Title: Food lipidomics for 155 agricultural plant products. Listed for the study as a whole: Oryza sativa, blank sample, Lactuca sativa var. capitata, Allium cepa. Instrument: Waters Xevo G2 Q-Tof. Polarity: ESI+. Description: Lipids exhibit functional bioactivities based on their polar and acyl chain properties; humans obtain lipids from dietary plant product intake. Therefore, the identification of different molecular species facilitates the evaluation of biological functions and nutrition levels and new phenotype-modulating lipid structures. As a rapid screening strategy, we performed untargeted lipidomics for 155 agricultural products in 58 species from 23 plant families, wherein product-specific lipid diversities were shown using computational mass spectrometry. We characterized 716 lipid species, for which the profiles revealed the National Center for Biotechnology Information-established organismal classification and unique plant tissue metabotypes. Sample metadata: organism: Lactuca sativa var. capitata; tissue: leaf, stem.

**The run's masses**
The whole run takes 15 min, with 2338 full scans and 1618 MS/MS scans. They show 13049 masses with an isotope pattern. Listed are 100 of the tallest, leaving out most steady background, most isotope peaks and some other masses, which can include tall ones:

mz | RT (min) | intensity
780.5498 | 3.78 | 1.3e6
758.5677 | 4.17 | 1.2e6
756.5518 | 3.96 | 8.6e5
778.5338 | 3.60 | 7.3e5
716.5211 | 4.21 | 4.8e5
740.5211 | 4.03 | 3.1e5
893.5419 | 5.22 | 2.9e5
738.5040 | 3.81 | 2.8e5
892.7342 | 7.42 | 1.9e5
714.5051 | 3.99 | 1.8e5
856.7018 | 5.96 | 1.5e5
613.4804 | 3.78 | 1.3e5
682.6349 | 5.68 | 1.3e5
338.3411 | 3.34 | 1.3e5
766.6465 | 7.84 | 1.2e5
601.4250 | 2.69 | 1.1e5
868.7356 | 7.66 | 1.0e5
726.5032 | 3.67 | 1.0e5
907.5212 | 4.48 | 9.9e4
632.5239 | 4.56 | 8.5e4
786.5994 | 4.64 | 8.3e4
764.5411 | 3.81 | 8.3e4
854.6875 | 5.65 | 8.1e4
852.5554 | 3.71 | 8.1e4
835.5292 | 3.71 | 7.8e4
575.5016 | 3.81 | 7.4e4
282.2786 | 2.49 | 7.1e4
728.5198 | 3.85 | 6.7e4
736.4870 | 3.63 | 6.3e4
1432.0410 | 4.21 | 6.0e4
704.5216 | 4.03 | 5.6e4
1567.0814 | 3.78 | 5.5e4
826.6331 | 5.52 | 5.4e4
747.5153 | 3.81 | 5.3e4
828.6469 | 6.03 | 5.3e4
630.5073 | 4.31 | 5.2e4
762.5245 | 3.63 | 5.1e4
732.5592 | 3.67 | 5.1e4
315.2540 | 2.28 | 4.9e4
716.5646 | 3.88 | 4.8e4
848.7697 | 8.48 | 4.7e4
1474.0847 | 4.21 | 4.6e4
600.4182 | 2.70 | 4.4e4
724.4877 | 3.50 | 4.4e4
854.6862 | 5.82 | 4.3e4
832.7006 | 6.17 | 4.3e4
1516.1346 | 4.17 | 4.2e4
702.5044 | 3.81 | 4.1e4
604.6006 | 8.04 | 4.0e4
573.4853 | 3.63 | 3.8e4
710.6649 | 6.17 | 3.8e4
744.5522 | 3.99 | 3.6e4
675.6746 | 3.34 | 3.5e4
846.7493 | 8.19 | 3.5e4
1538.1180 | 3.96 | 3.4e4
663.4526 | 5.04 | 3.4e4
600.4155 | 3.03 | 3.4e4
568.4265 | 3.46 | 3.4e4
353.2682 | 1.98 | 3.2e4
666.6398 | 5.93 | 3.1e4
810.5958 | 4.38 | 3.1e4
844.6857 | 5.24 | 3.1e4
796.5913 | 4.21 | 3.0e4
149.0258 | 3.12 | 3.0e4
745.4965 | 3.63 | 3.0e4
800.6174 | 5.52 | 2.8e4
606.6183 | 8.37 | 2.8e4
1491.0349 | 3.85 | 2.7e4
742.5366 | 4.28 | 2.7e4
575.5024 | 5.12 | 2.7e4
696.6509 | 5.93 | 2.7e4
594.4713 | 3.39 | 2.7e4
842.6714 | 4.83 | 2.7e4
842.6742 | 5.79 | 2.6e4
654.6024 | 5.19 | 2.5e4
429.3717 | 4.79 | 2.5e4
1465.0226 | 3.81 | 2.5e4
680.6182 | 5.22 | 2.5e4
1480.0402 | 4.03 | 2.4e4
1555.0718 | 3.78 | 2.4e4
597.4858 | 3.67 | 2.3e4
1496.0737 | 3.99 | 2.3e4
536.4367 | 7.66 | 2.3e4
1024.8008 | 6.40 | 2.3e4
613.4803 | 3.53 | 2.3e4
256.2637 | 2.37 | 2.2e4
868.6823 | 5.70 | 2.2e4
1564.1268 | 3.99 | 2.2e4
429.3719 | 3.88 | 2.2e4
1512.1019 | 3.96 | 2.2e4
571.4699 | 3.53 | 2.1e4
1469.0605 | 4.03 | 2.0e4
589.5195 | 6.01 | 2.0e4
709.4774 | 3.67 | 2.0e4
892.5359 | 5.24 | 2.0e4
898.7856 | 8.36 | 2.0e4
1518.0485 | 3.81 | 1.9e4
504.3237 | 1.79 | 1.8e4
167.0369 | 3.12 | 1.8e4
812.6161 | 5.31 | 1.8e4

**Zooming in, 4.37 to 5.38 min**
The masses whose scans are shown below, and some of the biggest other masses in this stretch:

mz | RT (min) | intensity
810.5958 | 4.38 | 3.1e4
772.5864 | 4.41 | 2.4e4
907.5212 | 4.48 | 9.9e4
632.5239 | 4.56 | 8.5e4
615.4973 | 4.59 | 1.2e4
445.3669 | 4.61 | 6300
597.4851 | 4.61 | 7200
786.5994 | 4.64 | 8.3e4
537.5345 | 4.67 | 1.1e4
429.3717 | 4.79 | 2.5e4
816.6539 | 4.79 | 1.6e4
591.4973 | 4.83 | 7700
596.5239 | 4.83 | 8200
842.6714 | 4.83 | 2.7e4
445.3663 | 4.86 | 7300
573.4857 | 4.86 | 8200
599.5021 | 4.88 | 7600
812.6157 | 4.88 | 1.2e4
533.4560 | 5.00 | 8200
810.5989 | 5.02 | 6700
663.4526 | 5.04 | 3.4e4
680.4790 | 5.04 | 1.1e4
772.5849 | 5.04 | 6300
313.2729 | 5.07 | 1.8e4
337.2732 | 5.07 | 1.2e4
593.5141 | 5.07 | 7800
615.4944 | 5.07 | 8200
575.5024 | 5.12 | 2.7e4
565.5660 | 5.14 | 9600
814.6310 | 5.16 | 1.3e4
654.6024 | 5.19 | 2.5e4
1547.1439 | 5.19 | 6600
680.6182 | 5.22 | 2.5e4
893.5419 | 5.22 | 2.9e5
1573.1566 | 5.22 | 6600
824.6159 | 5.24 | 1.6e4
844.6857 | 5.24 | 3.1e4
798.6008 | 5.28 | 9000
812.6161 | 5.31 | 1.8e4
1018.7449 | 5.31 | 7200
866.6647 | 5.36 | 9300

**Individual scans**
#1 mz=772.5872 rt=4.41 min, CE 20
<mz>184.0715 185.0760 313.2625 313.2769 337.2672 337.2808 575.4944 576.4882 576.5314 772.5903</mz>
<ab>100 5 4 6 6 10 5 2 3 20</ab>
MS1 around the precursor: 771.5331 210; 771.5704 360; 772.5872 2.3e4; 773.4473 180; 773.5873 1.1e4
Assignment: Ion formula C43H83NO8P+; adduct and structure open. This scan alone may not settle the call.

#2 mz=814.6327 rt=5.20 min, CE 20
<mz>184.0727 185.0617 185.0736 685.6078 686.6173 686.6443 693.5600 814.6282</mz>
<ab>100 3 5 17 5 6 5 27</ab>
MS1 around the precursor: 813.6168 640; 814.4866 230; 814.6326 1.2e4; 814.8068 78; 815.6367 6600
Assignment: PC 38:2, C46H88NO8P, [M+H]+; phosphatidylcholine by its class-specific fragments.
Fragment ions:
184.0727 = C5H15NO4P+
686.6443 = C45H84NO3+
693.5600 = C42H78O5P+
814.6282 = C46H89NO8P+ precursor

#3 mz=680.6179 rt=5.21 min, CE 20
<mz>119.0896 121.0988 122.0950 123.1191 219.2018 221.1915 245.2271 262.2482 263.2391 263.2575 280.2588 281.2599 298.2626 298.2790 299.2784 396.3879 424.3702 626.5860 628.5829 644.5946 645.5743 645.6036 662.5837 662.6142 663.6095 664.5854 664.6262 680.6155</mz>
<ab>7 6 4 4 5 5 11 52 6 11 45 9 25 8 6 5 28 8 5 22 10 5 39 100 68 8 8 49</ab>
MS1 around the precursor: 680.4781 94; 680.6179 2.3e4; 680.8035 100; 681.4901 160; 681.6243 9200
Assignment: Tentative composition C42H82NO5+.

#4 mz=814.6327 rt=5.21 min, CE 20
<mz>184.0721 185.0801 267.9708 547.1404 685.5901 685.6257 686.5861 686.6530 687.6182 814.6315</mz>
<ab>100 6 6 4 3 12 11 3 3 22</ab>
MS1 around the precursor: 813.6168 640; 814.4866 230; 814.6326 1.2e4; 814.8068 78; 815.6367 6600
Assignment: [M+H]+ of PC 38:2, C46H88NO8P (rule-based lipid annotation).
Fragment ions:
185.0801 = C9H13O4+
685.6257 = C42H86O4P+
686.5861 = C40H81NO5P+
814.6315 = C46H89NO8P+ precursor

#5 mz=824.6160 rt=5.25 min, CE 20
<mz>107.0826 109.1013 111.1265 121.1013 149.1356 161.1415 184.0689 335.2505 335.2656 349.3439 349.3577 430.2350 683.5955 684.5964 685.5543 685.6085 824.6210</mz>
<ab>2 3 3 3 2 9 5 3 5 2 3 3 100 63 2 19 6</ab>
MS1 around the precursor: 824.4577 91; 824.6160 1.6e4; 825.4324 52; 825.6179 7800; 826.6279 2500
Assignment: Level 3: PE 42:4 | C47H86NO8P | [M+H]+. Only the total of carbons and double bonds is known.
Fragment ions:
683.5955 = C45H79O4+
824.6210 = C47H87NO8P+ precursor

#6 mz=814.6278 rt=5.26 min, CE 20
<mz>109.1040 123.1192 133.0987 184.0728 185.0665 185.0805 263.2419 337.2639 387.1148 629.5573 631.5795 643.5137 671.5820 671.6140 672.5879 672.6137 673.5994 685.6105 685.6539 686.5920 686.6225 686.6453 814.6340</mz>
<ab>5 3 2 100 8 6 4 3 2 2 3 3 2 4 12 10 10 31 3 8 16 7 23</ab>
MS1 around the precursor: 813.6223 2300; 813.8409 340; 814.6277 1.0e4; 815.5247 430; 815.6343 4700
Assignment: Lipid: PC 38:2 (C46H88NO8P, [M+H]+).
Fragment ions:
184.0728 = C5H15NO4P+
185.0805 = C9H13O4+
685.6105 = C45H81O4+
686.6225 = C41H85NO4P+
686.6453 = C45H84NO3+
814.6340 = C46H89NO8P+ precursor

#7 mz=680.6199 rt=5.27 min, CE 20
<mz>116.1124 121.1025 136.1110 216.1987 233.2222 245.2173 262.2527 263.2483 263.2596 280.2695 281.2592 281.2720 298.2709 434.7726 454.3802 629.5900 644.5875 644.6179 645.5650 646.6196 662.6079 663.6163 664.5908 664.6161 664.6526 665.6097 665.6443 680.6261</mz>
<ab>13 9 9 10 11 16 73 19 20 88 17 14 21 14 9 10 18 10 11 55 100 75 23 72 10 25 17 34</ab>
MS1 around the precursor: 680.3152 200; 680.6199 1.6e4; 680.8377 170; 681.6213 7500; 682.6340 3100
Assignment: Tentative composition C42H82NO5+.

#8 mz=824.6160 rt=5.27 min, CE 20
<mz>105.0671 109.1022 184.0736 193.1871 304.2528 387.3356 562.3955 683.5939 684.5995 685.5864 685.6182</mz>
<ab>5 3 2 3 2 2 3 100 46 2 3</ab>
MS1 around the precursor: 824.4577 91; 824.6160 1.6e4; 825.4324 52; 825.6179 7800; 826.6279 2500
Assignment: Level 3: PE 42:4 | C47H86NO8P | [M+H]+. Only the total of carbons and double bonds is known.
Fragment ions:
683.5939 = C45H79O4+

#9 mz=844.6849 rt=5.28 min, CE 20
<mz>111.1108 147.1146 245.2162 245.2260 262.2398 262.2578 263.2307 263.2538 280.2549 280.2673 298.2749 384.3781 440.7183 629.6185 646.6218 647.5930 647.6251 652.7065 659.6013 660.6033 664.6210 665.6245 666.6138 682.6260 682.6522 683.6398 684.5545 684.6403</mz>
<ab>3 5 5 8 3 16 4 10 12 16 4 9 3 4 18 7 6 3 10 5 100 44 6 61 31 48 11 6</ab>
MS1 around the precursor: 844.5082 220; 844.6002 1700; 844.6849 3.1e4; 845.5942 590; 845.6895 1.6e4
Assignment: C48H94NO10+; most likely C48H93NO10 as [M+H]+. No structure assigned.
Fragment ions:
245.2260 = C18H29+
298.2749 = C18H36NO2+
664.6210 = C42H82NO4+
682.6260 = C46H82O3+•
682.6522 = C46H84NO2+

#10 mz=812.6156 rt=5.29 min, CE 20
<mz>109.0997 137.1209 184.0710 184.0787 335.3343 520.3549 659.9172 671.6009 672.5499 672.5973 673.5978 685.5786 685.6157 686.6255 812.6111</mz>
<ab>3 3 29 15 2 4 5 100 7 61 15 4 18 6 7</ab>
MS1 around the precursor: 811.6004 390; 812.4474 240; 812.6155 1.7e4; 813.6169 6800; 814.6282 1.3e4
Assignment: Ion formula C46H87NO8P+; adduct and structure open. Likely class: Glycerophospholipids.
Fragment ions:
671.6009 = C44H79O4+
685.5786 = C44H77O5+
685.6157 = C45H81O4+
812.6111 = C46H87NO8P+ precursor

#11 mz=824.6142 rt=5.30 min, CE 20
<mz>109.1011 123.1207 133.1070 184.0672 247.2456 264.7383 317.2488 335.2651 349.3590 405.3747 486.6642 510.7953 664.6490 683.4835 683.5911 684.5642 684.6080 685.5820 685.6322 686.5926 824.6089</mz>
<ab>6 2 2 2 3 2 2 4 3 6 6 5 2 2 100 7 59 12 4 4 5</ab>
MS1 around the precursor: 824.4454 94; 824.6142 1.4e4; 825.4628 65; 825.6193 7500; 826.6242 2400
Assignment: C47H87NO8P+; most likely C47H86NO8P as [M+H]+. No structure assigned.
Fragment ions:
109.1011 = C8H13+
405.3747 = C27H49O2+
684.6080 = C41H83NO4P+
824.6089 = C47H87NO8P+ precursor

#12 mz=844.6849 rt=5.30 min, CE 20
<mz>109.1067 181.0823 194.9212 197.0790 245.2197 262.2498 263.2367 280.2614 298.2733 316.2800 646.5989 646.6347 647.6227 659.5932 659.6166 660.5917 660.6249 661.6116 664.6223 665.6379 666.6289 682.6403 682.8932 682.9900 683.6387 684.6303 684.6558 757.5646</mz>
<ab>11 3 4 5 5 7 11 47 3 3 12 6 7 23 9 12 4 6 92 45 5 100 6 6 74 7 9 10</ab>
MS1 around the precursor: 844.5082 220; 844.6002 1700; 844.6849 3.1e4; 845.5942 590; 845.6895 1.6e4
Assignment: Ion formula C48H94NO10+; adduct and structure open. This scan alone may not settle the call.

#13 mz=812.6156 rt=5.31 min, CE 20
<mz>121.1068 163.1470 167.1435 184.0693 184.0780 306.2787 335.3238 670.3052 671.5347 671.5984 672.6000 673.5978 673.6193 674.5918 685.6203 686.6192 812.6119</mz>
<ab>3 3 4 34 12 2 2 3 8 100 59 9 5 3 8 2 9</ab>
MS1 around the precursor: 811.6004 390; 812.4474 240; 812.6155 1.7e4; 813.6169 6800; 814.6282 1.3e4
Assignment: Ion formula C46H87NO8P+; adduct and structure open.
Fragment ions:
671.5347 = C39H76O6P+
671.5984 = C44H79O4+
812.6119 = C46H87NO8P+ precursor

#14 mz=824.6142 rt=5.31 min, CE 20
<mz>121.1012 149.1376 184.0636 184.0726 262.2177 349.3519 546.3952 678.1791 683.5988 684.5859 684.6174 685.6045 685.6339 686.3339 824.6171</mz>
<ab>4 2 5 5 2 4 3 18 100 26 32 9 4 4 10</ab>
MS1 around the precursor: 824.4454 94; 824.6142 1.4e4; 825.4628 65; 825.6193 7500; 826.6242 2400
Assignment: Level 3: PE 42:4 | C47H86NO8P | [M+H]+.
Fragment ions:
121.1012 = C9H13+
683.5988 = C45H79O4+
824.6171 = C47H87NO8P+ precursor

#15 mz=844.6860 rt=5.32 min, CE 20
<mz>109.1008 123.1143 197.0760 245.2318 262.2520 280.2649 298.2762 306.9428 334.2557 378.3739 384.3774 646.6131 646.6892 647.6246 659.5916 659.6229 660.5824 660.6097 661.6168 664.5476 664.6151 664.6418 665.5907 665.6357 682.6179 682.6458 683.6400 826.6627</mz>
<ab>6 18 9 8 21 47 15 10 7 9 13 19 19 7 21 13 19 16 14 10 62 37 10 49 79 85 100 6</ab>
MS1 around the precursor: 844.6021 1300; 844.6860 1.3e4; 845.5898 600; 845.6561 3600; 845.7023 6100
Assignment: Probably HexCer 42:1;O4, C48H93NO10, as [M+H]+.
Fragment ions:
109.1008 = C8H13+
262.2520 = C18H32N+
280.2649 = C18H34NO+
378.3739 = C25H48NO+
646.6131 = C42H80NO3+
646.6892 = C44H88NO+
659.6229 = C43H81NO3+•
661.6168 = C46H79NO+•
664.6151 = C46H80O2+•
664.6418 = C46H82NO+

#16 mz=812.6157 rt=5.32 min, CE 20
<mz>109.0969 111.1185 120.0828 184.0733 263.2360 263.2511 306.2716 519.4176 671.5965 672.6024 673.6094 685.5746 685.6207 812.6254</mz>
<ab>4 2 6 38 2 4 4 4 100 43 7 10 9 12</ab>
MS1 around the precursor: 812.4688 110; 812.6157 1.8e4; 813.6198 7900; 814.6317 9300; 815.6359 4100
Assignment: Ion formula C46H87NO8P+; adduct and structure open.
Fragment ions:
184.0733 = C5H15NO4P+
519.4176 = C29H60O5P+
671.5965 = C44H79O4+
673.6094 = C44H81O4+
685.5746 = C44H77O5+
812.6254 = C46H87NO8P+ precursor

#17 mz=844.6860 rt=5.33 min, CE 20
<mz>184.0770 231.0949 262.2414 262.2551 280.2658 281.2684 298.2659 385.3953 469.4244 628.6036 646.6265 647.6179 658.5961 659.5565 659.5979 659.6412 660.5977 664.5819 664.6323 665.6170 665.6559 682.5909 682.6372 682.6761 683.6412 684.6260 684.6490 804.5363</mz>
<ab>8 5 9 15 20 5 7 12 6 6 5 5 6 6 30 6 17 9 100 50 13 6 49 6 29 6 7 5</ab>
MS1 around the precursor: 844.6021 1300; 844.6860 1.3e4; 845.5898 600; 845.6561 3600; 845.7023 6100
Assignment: Ion formula C48H94NO10+; adduct and structure open. This scan alone may not settle the call.

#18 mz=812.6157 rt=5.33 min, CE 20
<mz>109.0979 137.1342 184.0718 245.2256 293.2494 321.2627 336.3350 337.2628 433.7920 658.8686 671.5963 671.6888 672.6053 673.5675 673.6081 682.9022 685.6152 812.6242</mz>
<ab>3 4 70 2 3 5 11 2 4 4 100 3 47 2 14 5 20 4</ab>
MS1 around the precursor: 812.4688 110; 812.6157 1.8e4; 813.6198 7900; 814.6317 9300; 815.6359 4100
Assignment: Ion formula C46H87NO8P+; adduct and structure open.
Fragment ions:
321.2627 = C17H37O5+
671.5963 = C44H79O4+
672.6053 = C40H83NO4P+
685.6152 = C45H81O4+
812.6242 = C46H87NO8P+ precursor

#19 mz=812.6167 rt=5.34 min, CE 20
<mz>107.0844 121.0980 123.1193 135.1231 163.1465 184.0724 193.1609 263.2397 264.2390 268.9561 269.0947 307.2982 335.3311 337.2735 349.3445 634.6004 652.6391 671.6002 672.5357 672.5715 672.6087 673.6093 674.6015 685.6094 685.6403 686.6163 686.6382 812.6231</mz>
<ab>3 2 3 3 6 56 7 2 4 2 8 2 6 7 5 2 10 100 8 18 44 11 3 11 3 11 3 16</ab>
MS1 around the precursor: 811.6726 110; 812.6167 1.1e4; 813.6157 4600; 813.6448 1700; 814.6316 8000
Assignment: Tentative composition C46H87NO8P+. This scan alone may not settle the call.
Fragment ions:
184.0724 = C5H15NO4P+
335.3311 = C23H43O+
337.2735 = C21H37O3+
652.6391 = C45H82NO+
671.6002 = C44H79O4+
672.5357 = C38H75NO6P+
672.5715 = C39H79NO5P+
672.6087 = C40H83NO4P+
685.6094 = C45H81O4+
812.6231 = C46H87NO8P+ precursor

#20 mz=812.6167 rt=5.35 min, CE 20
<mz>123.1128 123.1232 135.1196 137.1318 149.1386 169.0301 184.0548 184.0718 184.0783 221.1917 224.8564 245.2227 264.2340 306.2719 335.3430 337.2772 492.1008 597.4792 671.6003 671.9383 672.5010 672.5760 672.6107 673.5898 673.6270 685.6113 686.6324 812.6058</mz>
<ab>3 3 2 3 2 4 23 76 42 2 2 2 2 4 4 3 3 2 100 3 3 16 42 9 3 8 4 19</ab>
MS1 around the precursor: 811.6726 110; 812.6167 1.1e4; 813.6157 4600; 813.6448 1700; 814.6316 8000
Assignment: Tentative composition C46H87NO8P+.

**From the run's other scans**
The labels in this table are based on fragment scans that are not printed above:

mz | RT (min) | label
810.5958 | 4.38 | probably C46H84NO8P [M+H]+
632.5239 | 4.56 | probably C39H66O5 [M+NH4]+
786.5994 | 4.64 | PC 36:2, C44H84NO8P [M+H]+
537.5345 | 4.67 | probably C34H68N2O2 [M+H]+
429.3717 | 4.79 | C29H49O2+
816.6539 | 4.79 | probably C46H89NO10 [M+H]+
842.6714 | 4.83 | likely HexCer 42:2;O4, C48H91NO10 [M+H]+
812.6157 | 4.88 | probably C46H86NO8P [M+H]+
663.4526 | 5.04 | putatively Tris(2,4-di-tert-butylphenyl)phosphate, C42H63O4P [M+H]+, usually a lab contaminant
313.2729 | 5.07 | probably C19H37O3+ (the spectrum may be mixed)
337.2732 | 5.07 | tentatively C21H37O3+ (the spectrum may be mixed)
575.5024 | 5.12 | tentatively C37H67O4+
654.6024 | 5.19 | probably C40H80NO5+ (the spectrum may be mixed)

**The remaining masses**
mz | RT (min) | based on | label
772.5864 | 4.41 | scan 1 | probably C43H83NO8P+
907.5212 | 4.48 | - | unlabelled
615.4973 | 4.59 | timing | probably [M+H]+ of the molecule that gives 632.5239 (C39H66O5)
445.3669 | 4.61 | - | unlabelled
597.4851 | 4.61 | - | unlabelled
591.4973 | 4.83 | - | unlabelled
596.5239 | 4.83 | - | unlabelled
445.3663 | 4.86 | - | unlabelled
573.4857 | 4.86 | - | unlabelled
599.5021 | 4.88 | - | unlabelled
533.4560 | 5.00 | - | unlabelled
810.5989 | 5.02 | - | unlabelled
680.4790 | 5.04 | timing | probably [M+NH4]+ of the molecule that gives 663.4526 (putatively Tris(2,4-di-tert-butylphenyl)phosphate), usually a lab contaminant
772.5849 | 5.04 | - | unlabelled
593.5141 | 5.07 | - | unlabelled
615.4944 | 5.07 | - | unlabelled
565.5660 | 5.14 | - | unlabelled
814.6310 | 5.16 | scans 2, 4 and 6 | PC 38:2, C46H88NO8P [M+H]+
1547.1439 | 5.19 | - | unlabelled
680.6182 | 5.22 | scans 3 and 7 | tentatively C42H82NO5+
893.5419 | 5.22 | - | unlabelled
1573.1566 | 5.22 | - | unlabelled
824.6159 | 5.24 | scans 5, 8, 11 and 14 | PE 42:4, C47H86NO8P [M+H]+
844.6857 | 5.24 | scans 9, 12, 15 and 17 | likely HexCer 42:1;O4, C48H93NO10 [M+H]+
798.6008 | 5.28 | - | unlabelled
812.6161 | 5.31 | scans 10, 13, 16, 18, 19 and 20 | C46H87NO8P+
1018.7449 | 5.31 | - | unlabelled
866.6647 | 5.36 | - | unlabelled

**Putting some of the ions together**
- At 4.56 min, 2 masses probably come from one molecule, C39H66O5: 632.5239 [M+NH4]+ and 615.4973 [M+H]+.
- At 5.04 min, 2 masses probably come from one molecule, putatively Tris(2,4-di-tert-butylphenyl)phosphate (C42H63O4P), usually a lab contaminant: 663.4526 [M+H]+ and 680.4790 [M+NH4]+.